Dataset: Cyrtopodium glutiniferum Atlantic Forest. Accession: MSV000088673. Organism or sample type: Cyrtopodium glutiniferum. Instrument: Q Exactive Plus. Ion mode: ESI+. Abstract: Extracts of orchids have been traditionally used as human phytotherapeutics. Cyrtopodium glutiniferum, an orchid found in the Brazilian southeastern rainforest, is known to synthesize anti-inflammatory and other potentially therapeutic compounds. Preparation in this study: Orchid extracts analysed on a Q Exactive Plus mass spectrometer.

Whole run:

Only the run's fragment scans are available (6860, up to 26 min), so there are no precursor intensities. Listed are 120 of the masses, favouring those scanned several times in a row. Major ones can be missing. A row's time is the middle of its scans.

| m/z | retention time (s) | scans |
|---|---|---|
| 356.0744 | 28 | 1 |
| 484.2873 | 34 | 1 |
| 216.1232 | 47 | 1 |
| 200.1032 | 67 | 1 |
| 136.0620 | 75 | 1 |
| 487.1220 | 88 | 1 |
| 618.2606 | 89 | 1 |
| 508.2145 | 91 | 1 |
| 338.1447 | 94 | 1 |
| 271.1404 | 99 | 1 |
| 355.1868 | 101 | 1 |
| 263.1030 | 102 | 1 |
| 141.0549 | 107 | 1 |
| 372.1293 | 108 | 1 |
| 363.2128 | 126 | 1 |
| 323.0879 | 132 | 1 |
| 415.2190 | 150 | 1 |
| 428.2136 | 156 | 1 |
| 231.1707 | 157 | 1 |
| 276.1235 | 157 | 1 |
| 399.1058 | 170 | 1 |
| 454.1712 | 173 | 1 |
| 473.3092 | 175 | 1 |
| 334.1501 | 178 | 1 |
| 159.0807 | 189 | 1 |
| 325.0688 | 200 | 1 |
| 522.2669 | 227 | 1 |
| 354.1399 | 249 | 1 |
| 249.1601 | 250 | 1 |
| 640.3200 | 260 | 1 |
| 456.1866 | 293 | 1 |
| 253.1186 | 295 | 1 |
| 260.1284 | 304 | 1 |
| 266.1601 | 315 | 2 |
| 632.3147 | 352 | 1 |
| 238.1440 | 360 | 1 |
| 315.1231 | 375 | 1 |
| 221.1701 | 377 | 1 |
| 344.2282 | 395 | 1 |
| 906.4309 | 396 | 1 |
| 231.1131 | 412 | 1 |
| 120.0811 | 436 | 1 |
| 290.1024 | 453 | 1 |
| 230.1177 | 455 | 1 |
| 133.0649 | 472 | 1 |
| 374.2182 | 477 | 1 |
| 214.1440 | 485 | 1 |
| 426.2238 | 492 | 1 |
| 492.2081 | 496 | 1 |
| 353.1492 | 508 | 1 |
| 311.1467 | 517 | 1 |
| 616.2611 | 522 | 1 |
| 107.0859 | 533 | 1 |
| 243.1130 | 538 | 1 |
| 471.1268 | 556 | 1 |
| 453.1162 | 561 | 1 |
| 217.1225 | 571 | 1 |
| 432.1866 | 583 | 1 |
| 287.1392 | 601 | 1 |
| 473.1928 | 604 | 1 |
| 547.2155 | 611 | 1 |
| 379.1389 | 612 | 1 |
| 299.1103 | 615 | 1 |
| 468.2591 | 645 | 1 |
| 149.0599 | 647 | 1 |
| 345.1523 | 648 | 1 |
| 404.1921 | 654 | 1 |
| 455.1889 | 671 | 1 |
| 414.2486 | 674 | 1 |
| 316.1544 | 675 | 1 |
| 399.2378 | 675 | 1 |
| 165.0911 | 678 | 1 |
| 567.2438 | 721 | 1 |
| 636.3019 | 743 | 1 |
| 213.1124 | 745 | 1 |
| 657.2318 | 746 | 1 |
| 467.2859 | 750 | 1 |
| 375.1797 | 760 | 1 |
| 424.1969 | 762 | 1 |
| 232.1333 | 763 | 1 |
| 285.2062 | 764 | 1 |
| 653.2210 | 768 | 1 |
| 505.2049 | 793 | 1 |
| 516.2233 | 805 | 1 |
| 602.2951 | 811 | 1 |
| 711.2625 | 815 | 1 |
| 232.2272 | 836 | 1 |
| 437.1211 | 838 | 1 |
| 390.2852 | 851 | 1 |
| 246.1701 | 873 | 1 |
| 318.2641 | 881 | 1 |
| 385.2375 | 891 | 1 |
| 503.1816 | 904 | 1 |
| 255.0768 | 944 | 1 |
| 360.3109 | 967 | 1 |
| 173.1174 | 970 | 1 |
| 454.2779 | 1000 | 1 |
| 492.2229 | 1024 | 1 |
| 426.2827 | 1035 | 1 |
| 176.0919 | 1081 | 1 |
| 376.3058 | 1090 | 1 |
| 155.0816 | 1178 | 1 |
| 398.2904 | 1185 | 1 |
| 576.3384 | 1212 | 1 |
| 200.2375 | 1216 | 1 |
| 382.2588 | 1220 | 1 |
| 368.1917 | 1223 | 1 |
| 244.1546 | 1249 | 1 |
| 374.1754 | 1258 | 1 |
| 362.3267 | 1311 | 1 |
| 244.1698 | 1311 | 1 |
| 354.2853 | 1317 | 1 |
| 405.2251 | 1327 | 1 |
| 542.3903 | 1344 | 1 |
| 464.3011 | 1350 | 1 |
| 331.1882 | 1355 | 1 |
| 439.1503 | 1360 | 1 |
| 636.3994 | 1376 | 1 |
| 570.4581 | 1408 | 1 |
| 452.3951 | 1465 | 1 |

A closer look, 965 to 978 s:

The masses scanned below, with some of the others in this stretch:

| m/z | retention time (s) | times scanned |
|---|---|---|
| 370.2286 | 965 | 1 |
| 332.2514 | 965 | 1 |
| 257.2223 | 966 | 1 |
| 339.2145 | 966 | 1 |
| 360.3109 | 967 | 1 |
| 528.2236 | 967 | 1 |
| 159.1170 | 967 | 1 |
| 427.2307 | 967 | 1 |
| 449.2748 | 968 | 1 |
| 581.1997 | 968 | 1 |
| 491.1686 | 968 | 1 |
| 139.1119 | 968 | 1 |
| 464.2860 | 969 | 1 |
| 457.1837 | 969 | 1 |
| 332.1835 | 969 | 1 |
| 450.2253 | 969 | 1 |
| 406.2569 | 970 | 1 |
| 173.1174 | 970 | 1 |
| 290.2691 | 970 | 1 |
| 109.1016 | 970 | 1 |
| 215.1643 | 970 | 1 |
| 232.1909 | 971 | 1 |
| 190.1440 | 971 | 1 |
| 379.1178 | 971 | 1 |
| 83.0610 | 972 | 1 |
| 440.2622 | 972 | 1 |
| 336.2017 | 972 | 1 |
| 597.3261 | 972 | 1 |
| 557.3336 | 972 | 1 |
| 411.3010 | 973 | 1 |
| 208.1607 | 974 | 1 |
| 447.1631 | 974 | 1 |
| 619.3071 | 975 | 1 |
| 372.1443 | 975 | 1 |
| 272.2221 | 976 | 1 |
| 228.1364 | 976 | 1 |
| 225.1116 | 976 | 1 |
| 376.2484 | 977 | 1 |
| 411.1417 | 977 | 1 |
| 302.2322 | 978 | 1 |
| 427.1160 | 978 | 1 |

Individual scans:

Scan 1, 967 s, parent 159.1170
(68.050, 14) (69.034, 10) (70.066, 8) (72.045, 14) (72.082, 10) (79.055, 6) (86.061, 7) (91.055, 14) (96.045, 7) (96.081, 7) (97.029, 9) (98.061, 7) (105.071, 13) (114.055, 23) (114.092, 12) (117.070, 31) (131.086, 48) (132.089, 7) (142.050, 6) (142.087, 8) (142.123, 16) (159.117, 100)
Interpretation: Neutral losses: C2H4 to 131.086, C3H6 to 117.070, C5H8 to 91.055. Fragments with one fitting formula: 131.086 C10H11+, 117.070 C9H9+, 105.071 C8H9+, 91.055 C7H7+, 79.055 C6H7+.

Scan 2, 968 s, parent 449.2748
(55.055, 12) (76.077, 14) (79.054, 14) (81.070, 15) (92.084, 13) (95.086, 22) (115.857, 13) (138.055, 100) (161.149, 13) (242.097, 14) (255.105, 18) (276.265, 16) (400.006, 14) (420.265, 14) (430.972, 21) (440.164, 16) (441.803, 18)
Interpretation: Ion formula probably C22H41O9+. Another ion of the same compound would help confirm this. Some main peaks are unassigned, so the spectrum may be mixed.

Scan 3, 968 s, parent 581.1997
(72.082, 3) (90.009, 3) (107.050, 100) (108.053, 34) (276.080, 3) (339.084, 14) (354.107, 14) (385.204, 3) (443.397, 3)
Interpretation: C29H34NaO11+; most likely C29H34O11 as [M+Na]+. No structure assigned. A better scan would help confirm this.
Assigned peaks: m/z 339.084 C17H16NaO6+; m/z 107.050 C7H7O+

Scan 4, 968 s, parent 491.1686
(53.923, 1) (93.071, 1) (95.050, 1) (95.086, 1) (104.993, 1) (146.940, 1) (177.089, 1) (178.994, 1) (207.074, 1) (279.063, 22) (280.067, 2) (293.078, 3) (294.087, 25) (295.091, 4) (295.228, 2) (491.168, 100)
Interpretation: C26H28NaO8+; most likely C26H28O8 as [M+Na]+. No structure assigned.
Assigned peaks: m/z 491.168 C26H28NaO8+ precursor; m/z 294.087 C16H15NaO4+•; m/z 279.063 C15H12NaO4+; m/z 95.086 C7H11+; m/z 95.050 C6H7O+; m/z 93.071 C7H9+
Ranked candidates for C26H28O8 [M+Na]+: COc1cc(C(O)C(CO)Oc2c(OC)cc3c(c2OC)-c2ccc(O)cc2CC3)ccc1O (in silico) 14%; other 86%

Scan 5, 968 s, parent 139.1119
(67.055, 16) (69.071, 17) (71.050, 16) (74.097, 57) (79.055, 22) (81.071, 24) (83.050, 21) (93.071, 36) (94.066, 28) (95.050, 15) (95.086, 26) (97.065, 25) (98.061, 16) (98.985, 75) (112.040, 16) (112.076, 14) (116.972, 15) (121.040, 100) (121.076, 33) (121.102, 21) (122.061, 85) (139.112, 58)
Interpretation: C9H15O+; most likely C9H14O as [M+H]+. No structure assigned. Some main peaks are unassigned, so the spectrum may be mixed.

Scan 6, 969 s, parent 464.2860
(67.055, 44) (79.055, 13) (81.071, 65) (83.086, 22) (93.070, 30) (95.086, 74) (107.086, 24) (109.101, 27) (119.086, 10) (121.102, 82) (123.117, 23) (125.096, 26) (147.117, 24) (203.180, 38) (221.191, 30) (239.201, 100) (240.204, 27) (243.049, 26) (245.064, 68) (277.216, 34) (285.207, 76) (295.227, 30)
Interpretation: C22H42NO9+; most likely C22H38O9 as [M+NH4]+. No structure assigned. Another ion of the same compound would help confirm this.
Assigned peaks: m/z 285.207 C16H29O4+; m/z 239.201 C15H27O2+; m/z 221.191 C15H25O+; m/z 203.180 C15H23+; m/z 147.117 C11H15+; m/z 125.096 C8H13O+; m/z 123.117 C9H15+; m/z 121.102 C9H13+; m/z 119.086 C9H11+; m/z 109.101 C8H13+; m/z 107.086 C8H11+; m/z 95.086 C7H11+; m/z 93.070 C7H9+; m/z 83.086 C6H11+; m/z 81.071 C6H9+; m/z 79.055 C6H7+; m/z 67.055 C5H7+

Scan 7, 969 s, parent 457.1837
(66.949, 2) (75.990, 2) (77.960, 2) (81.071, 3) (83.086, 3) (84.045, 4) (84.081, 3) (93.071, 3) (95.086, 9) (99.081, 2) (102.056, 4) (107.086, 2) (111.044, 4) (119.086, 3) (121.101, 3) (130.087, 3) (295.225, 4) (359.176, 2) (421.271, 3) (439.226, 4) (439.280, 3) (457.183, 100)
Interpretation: Fragments with one fitting formula: 130.087 C6H12NO2+, 119.086 C9H11+, 111.044 C6H7O2+, 107.086 C8H11+, 102.056 C4H8NO2+, 99.081 C6H11O+, 95.086 C7H11+, 84.081 C5H10N+, 84.045 C4H6NO+, 83.086 C6H11+, 81.071 C6H9+.

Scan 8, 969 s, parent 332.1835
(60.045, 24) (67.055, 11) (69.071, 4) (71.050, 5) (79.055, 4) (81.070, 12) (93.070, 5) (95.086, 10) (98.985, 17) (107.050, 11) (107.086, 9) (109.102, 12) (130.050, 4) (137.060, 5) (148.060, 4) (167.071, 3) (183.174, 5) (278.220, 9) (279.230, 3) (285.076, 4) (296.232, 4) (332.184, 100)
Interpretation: Fragments with one fitting formula: 109.102 C8H13+, 107.086 C8H11+, 107.050 C7H7O+, 95.086 C7H11+, 93.070 C7H9+, 81.070 C6H9+, 79.055 C6H7+, 71.050 C4H7O+, 69.071 C5H9+, 67.055 C5H7+.

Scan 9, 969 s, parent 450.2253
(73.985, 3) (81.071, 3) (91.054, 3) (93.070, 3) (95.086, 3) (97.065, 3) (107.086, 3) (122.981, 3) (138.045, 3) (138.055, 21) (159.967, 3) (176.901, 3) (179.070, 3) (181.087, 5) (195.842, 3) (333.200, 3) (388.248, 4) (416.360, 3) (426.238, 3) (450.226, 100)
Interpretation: Fragments with one fitting formula: 107.086 C8H11+, 97.065 C6H9O+, 95.086 C7H11+, 93.070 C7H9+, 91.054 C7H7+, 81.071 C6H9+.

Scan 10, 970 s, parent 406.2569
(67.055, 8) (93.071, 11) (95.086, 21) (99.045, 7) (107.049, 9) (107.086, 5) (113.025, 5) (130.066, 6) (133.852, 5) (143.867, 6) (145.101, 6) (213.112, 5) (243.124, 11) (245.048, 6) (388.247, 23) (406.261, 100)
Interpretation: Neutral losses: H2O to 388.247. Ranked ion formulas (unconfirmed): C21H37NNaO5+ 0.59. If right, neutral C21H37NO5, [M+Na]+. Assuming C21H37NNaO5+: assigned ions: 388.247 C21H35NNaO4+, 243.124 C12H19O5+, 213.112 C11H17O4+, 145.101 C11H13+, 130.066 C9H8N+, 107.086 C8H11+, 107.049 C7H7O+, 99.045 C5H7O2+, 95.086 C7H11+, 93.071 C7H9+, 67.055 C5H7+.

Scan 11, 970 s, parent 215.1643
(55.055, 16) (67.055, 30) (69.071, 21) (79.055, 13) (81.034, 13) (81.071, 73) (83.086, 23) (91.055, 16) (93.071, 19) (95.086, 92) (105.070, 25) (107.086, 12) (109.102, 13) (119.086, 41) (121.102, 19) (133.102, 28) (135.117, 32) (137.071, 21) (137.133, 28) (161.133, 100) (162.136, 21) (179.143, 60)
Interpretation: C12H23O3+; most likely C12H22O3 as [M+H]+. No structure assigned.
Assigned peaks: m/z 179.143 C12H19O+ loss of 2 H2O; m/z 161.133 C12H17+ loss of 3 H2O; m/z 137.133 C10H17+ loss of C2H6O3; m/z 135.117 C10H15+; m/z 133.102 C10H13+; m/z 121.102 C9H13+; m/z 119.086 C9H11+; m/z 109.102 C8H13+; m/z 107.086 C8H11+; m/z 105.070 C8H9+; m/z 95.086 C7H11+; m/z 93.071 C7H9+; m/z 91.055 C7H7+; m/z 83.086 C6H11+; m/z 81.071 C6H9+; m/z 81.034 C5H5O+; m/z 79.055 C6H7+; m/z 69.071 C5H9+; m/z 67.055 C5H7+; m/z 55.055 C4H7+

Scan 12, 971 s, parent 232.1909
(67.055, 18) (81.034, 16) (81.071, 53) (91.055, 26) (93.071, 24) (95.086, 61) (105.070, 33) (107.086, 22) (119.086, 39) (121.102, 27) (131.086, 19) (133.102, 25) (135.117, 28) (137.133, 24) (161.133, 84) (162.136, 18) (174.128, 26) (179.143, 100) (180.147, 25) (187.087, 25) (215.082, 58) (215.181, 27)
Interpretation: Appears at about the same time as scan 11, and together they fit one molecule, C12H22O3, as [M+H]+ there and [M+NH4]+ here. That would make the ion C12H26NO3+.
Assigned peaks: m/z 179.143 C12H19O+ loss of 2 H2O + NH3; m/z 161.133 C12H17+; m/z 137.133 C10H17+; m/z 135.117 C10H15+; m/z 133.102 C10H13+; m/z 121.102 C9H13+; m/z 119.086 C9H11+; m/z 107.086 C8H11+; m/z 105.070 C8H9+; m/z 95.086 C7H11+; m/z 93.071 C7H9+; m/z 91.055 C7H7+; m/z 81.071 C6H9+; m/z 81.034 C5H5O+; m/z 67.055 C5H7+

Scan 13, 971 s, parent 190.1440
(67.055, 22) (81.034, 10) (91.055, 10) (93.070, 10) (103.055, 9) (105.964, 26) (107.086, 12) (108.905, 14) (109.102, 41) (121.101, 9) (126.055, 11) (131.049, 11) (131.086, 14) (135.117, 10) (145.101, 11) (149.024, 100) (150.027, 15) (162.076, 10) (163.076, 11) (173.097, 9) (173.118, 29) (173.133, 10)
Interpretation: The ion is C9H20NO3+. Some main peaks are unassigned, so the spectrum may be mixed.

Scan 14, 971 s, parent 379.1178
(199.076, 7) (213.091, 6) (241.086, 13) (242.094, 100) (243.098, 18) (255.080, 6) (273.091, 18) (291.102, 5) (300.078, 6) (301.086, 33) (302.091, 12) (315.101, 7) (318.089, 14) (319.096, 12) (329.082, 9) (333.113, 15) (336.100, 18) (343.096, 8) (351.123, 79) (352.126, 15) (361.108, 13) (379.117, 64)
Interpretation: C22H19O6+; most likely C22H18O6 as [M+H]+. No structure assigned.
Assigned peaks: m/z 379.117 C22H19O6+ precursor; m/z 361.108 C22H17O5+ loss of H2O; m/z 351.123 C21H19O5+ loss of CO; m/z 333.113 C21H17O4+ loss of CH2O2; m/z 329.082 C21H13O4+; m/z 273.091 C19H13O2+; m/z 242.094 C15H14O3+•; m/z 241.086 C15H13O3+; m/z 213.091 C14H13O2+; m/z 199.076 C13H11O2+

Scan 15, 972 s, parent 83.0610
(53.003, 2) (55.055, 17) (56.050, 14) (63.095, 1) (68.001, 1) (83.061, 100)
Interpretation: C4H7N2+; most likely C4H6N2 as [M+H]+. No structure assigned.

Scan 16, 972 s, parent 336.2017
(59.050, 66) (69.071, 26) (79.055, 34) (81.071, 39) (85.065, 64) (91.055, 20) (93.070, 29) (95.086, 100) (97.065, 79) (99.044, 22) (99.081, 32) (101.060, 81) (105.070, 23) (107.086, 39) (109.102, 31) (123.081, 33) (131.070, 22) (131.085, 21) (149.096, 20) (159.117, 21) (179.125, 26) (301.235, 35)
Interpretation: Ranked ion formulas (unconfirmed): C15H30NO7+ 0.79. Assuming C15H30NO7+: peaks explained: 159.117 C12H15+, 131.085 C10H11+, 131.070 C6H11O3+, 123.081 C8H11O+, 109.102 C8H13+, 107.086 C8H11+, 105.070 C8H9+, 101.060 C5H9O2+, 99.081 C6H11O+, 99.044 C5H7O2+, 97.065 C6H9O+, 95.086 C7H11+, 93.070 C7H9+, 91.055 C7H7+, 85.065 C5H9O+, 81.071 C6H9+, 79.055 C6H7+, 69.071 C5H9+, 59.050 C3H7O+.

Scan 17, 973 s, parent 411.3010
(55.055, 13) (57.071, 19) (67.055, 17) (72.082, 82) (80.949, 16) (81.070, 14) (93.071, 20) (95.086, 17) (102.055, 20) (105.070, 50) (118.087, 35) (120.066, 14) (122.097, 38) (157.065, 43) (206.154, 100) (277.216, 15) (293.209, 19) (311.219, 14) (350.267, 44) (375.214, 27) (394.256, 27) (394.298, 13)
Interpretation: Ion formula probably C26H39N2O2+.
Assigned peaks: m/z 206.154 C13H20NO+; m/z 157.065 C11H9O+; m/z 122.097 C8H12N+; m/z 118.087 C5H12NO2+; m/z 105.070 C8H9+; m/z 102.055 C4H8NO2+; m/z 95.086 C7H11+; m/z 93.071 C7H9+; m/z 81.070 C6H9+; m/z 72.082 C4H10N+; m/z 67.055 C5H7+; m/z 57.071 C4H9+; m/z 55.055 C4H7+

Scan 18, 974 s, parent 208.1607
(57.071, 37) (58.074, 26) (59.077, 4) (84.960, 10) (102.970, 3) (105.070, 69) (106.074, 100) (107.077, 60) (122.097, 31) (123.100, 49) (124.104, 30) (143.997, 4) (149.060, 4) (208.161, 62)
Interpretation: Ion formula probably C13H20NO+. The selected precursor is its M+2 isotope peak.

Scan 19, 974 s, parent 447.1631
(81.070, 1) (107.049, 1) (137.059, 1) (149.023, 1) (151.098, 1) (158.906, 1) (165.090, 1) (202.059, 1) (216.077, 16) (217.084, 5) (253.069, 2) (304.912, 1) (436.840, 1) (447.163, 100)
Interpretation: Fragments with one fitting formula: 151.098 C6H15O4+, 107.049 C7H7O+, 81.070 C6H9+.

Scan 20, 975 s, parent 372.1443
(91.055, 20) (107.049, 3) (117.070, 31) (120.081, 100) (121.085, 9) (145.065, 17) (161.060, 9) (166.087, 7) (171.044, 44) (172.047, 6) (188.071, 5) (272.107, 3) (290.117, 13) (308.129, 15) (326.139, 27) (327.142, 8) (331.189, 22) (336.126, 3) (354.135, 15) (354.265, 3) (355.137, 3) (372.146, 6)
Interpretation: C20H22NO6+; most likely C20H21NO6 as [M+H]+. No structure assigned. Likely class: Carboxylic acids and derivatives.
Assigned peaks: m/z 372.146 C20H22NO6+ precursor; m/z 354.135 C20H20NO5+ loss of H2O; m/z 326.139 C19H20NO4+ loss of CH2O2; m/z 308.129 C19H18NO3+ loss of CH2O2 + H2O; m/z 188.071 C11H10NO2+; m/z 171.044 C11H7O2+; m/z 166.087 C9H12NO2+; m/z 161.060 C10H9O2+; m/z 145.065 C10H9O+; m/z 120.081 C8H10N+; m/z 117.070 C9H9+; m/z 91.055 C7H7+

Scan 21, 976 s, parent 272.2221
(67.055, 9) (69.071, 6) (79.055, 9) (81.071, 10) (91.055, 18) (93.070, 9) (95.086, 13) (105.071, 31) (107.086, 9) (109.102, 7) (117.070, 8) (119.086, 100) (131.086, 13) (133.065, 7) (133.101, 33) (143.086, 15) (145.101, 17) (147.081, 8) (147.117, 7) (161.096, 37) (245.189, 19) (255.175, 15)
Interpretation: C15H30NO3+; most likely C15H26O3 as [M+NH4]+. No structure assigned.
Assigned peaks: m/z 147.117 C11H15+; m/z 147.081 C10H11O+; m/z 145.101 C11H13+; m/z 143.086 C11H11+; m/z 133.101 C10H13+; m/z 133.065 C9H9O+; m/z 131.086 C10H11+; m/z 119.086 C9H11+; m/z 117.070 C9H9+; m/z 109.102 C8H13+; m/z 107.086 C8H11+; m/z 105.071 C8H9+; m/z 95.086 C7H11+; m/z 93.070 C7H9+; m/z 91.055 C7H7+; m/z 81.071 C6H9+; m/z 79.055 C6H7+; m/z 69.071 C5H9+; m/z 67.055 C5H7+

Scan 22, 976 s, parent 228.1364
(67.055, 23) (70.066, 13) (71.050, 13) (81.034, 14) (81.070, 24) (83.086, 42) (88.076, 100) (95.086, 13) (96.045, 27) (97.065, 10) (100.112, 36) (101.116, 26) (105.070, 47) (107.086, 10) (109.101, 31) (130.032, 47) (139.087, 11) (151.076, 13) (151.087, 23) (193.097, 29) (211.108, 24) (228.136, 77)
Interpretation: C13H19NNaO+; most likely C13H19NO as [M+Na]+. No structure assigned. Another ion of the same compound would help confirm this.
Assigned peaks: m/z 228.136 C13H19NNaO+ precursor; m/z 109.101 C8H13+; m/z 107.086 C8H11+; m/z 105.070 C8H9+; m/z 100.112 C6H14N+; m/z 97.065 C6H9O+; m/z 96.045 C5H6NO+; m/z 95.086 C7H11+; m/z 88.076 C4H10NO+; m/z 83.086 C6H11+; m/z 81.070 C6H9+; m/z 81.034 C5H5O+; m/z 71.050 C4H7O+; m/z 70.066 C4H8N+; m/z 67.055 C5H7+

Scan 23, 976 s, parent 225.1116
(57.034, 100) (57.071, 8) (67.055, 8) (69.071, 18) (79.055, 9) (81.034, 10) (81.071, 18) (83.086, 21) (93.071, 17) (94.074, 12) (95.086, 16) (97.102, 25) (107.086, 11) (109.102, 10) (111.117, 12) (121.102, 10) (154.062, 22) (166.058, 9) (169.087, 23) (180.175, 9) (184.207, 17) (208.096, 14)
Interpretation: C12H17O4+; most likely C12H16O4 as [M+H]+. No structure assigned.
Assigned peaks: m/z 169.087 C9H13O3+ loss of C3H4O; m/z 154.062 C8H10O3+•; m/z 121.102 C9H13+; m/z 111.117 C8H15+; m/z 109.102 C8H13+; m/z 107.086 C8H11+; m/z 97.102 C7H13+; m/z 95.086 C7H11+; m/z 93.071 C7H9+; m/z 83.086 C6H11+; m/z 81.071 C6H9+; m/z 81.034 C5H5O+; m/z 79.055 C6H7+; m/z 69.071 C5H9+; m/z 67.055 C5H7+; m/z 57.071 C4H9+; m/z 57.034 C3H5O+

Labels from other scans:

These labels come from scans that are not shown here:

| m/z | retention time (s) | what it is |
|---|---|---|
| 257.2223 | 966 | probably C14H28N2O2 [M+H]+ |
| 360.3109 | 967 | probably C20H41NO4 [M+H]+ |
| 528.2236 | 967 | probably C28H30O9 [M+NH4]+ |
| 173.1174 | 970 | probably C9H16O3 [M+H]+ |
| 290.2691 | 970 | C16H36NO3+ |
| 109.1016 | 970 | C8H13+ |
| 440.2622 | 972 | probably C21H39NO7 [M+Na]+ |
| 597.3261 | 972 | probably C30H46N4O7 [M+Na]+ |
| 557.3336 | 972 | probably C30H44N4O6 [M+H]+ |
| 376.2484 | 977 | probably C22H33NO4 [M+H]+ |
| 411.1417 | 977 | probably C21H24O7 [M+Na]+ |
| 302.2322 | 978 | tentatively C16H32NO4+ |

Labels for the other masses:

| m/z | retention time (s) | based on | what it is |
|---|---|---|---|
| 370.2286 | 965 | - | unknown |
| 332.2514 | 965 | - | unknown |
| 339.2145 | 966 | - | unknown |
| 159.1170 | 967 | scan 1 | unknown |
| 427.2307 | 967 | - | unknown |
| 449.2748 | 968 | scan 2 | tentatively C22H41O9+ (the spectrum may be mixed) |
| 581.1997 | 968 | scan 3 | probably C29H34O11 [M+Na]+ |
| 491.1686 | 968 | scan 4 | probably C26H28O8 [M+Na]+ |
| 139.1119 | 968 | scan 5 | probably C9H14O [M+H]+ (the spectrum may be mixed) |
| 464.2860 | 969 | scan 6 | probably C22H38O9 [M+NH4]+ |
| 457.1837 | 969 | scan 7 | unknown |
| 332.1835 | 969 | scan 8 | unknown |
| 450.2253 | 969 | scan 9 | unknown |
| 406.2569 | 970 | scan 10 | unknown |
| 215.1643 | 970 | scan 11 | probably C12H22O3 [M+H]+ |
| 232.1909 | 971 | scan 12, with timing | probably [M+NH4]+ of the molecule that gives 215.1643 (C12H22O3) |
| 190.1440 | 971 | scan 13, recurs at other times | probably C9H20NO3+ (the spectrum may be mixed) (perhaps background, or a peak's tail) |
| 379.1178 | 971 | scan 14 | probably C22H18O6 [M+H]+ |
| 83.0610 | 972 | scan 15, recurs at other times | probably C4H6N2 [M+H]+ (perhaps background, or a peak's tail) |
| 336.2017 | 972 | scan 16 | unknown |
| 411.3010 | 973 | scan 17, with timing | probably [2M+H]+ of the molecule that gives 228.1364 (C13H19NO) |
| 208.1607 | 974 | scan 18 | perhaps an isotope peak of C13H20NO+ |
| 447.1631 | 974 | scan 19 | unknown |
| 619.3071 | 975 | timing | probably [M+2Na-H]+ of the molecule that gives 597.3261 (C30H46N4O7) |
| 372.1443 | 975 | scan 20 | probably C20H21NO6 [M+H]+ |
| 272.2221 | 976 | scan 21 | probably C15H26O3 [M+NH4]+ |
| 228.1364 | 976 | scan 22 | probably C13H19NO [M+Na]+ |
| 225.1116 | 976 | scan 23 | probably C12H16O4 [M+H]+ |
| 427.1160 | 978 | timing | probably [M+K]+ of the molecule that gives 411.1417 (C21H24O7) |

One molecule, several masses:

- At 970 s, 2 masses probably come from one molecule, C12H22O3: 215.1643 [M+H]+ and 232.1909 [M+NH4]+.
- At 972 s, 2 masses probably come from one molecule, C30H46N4O7: 597.3261 [M+Na]+ and 619.3071 [M+2Na-H]+.
- At 976 s, 2 masses probably come from one molecule, C13H19NO: 228.1364 [M+Na]+ and 411.3010 [2M+H]+.
- At 977 s, 2 masses probably come from one molecule, C21H24O7: 411.1417 [M+Na]+ and 427.1160 [M+K]+.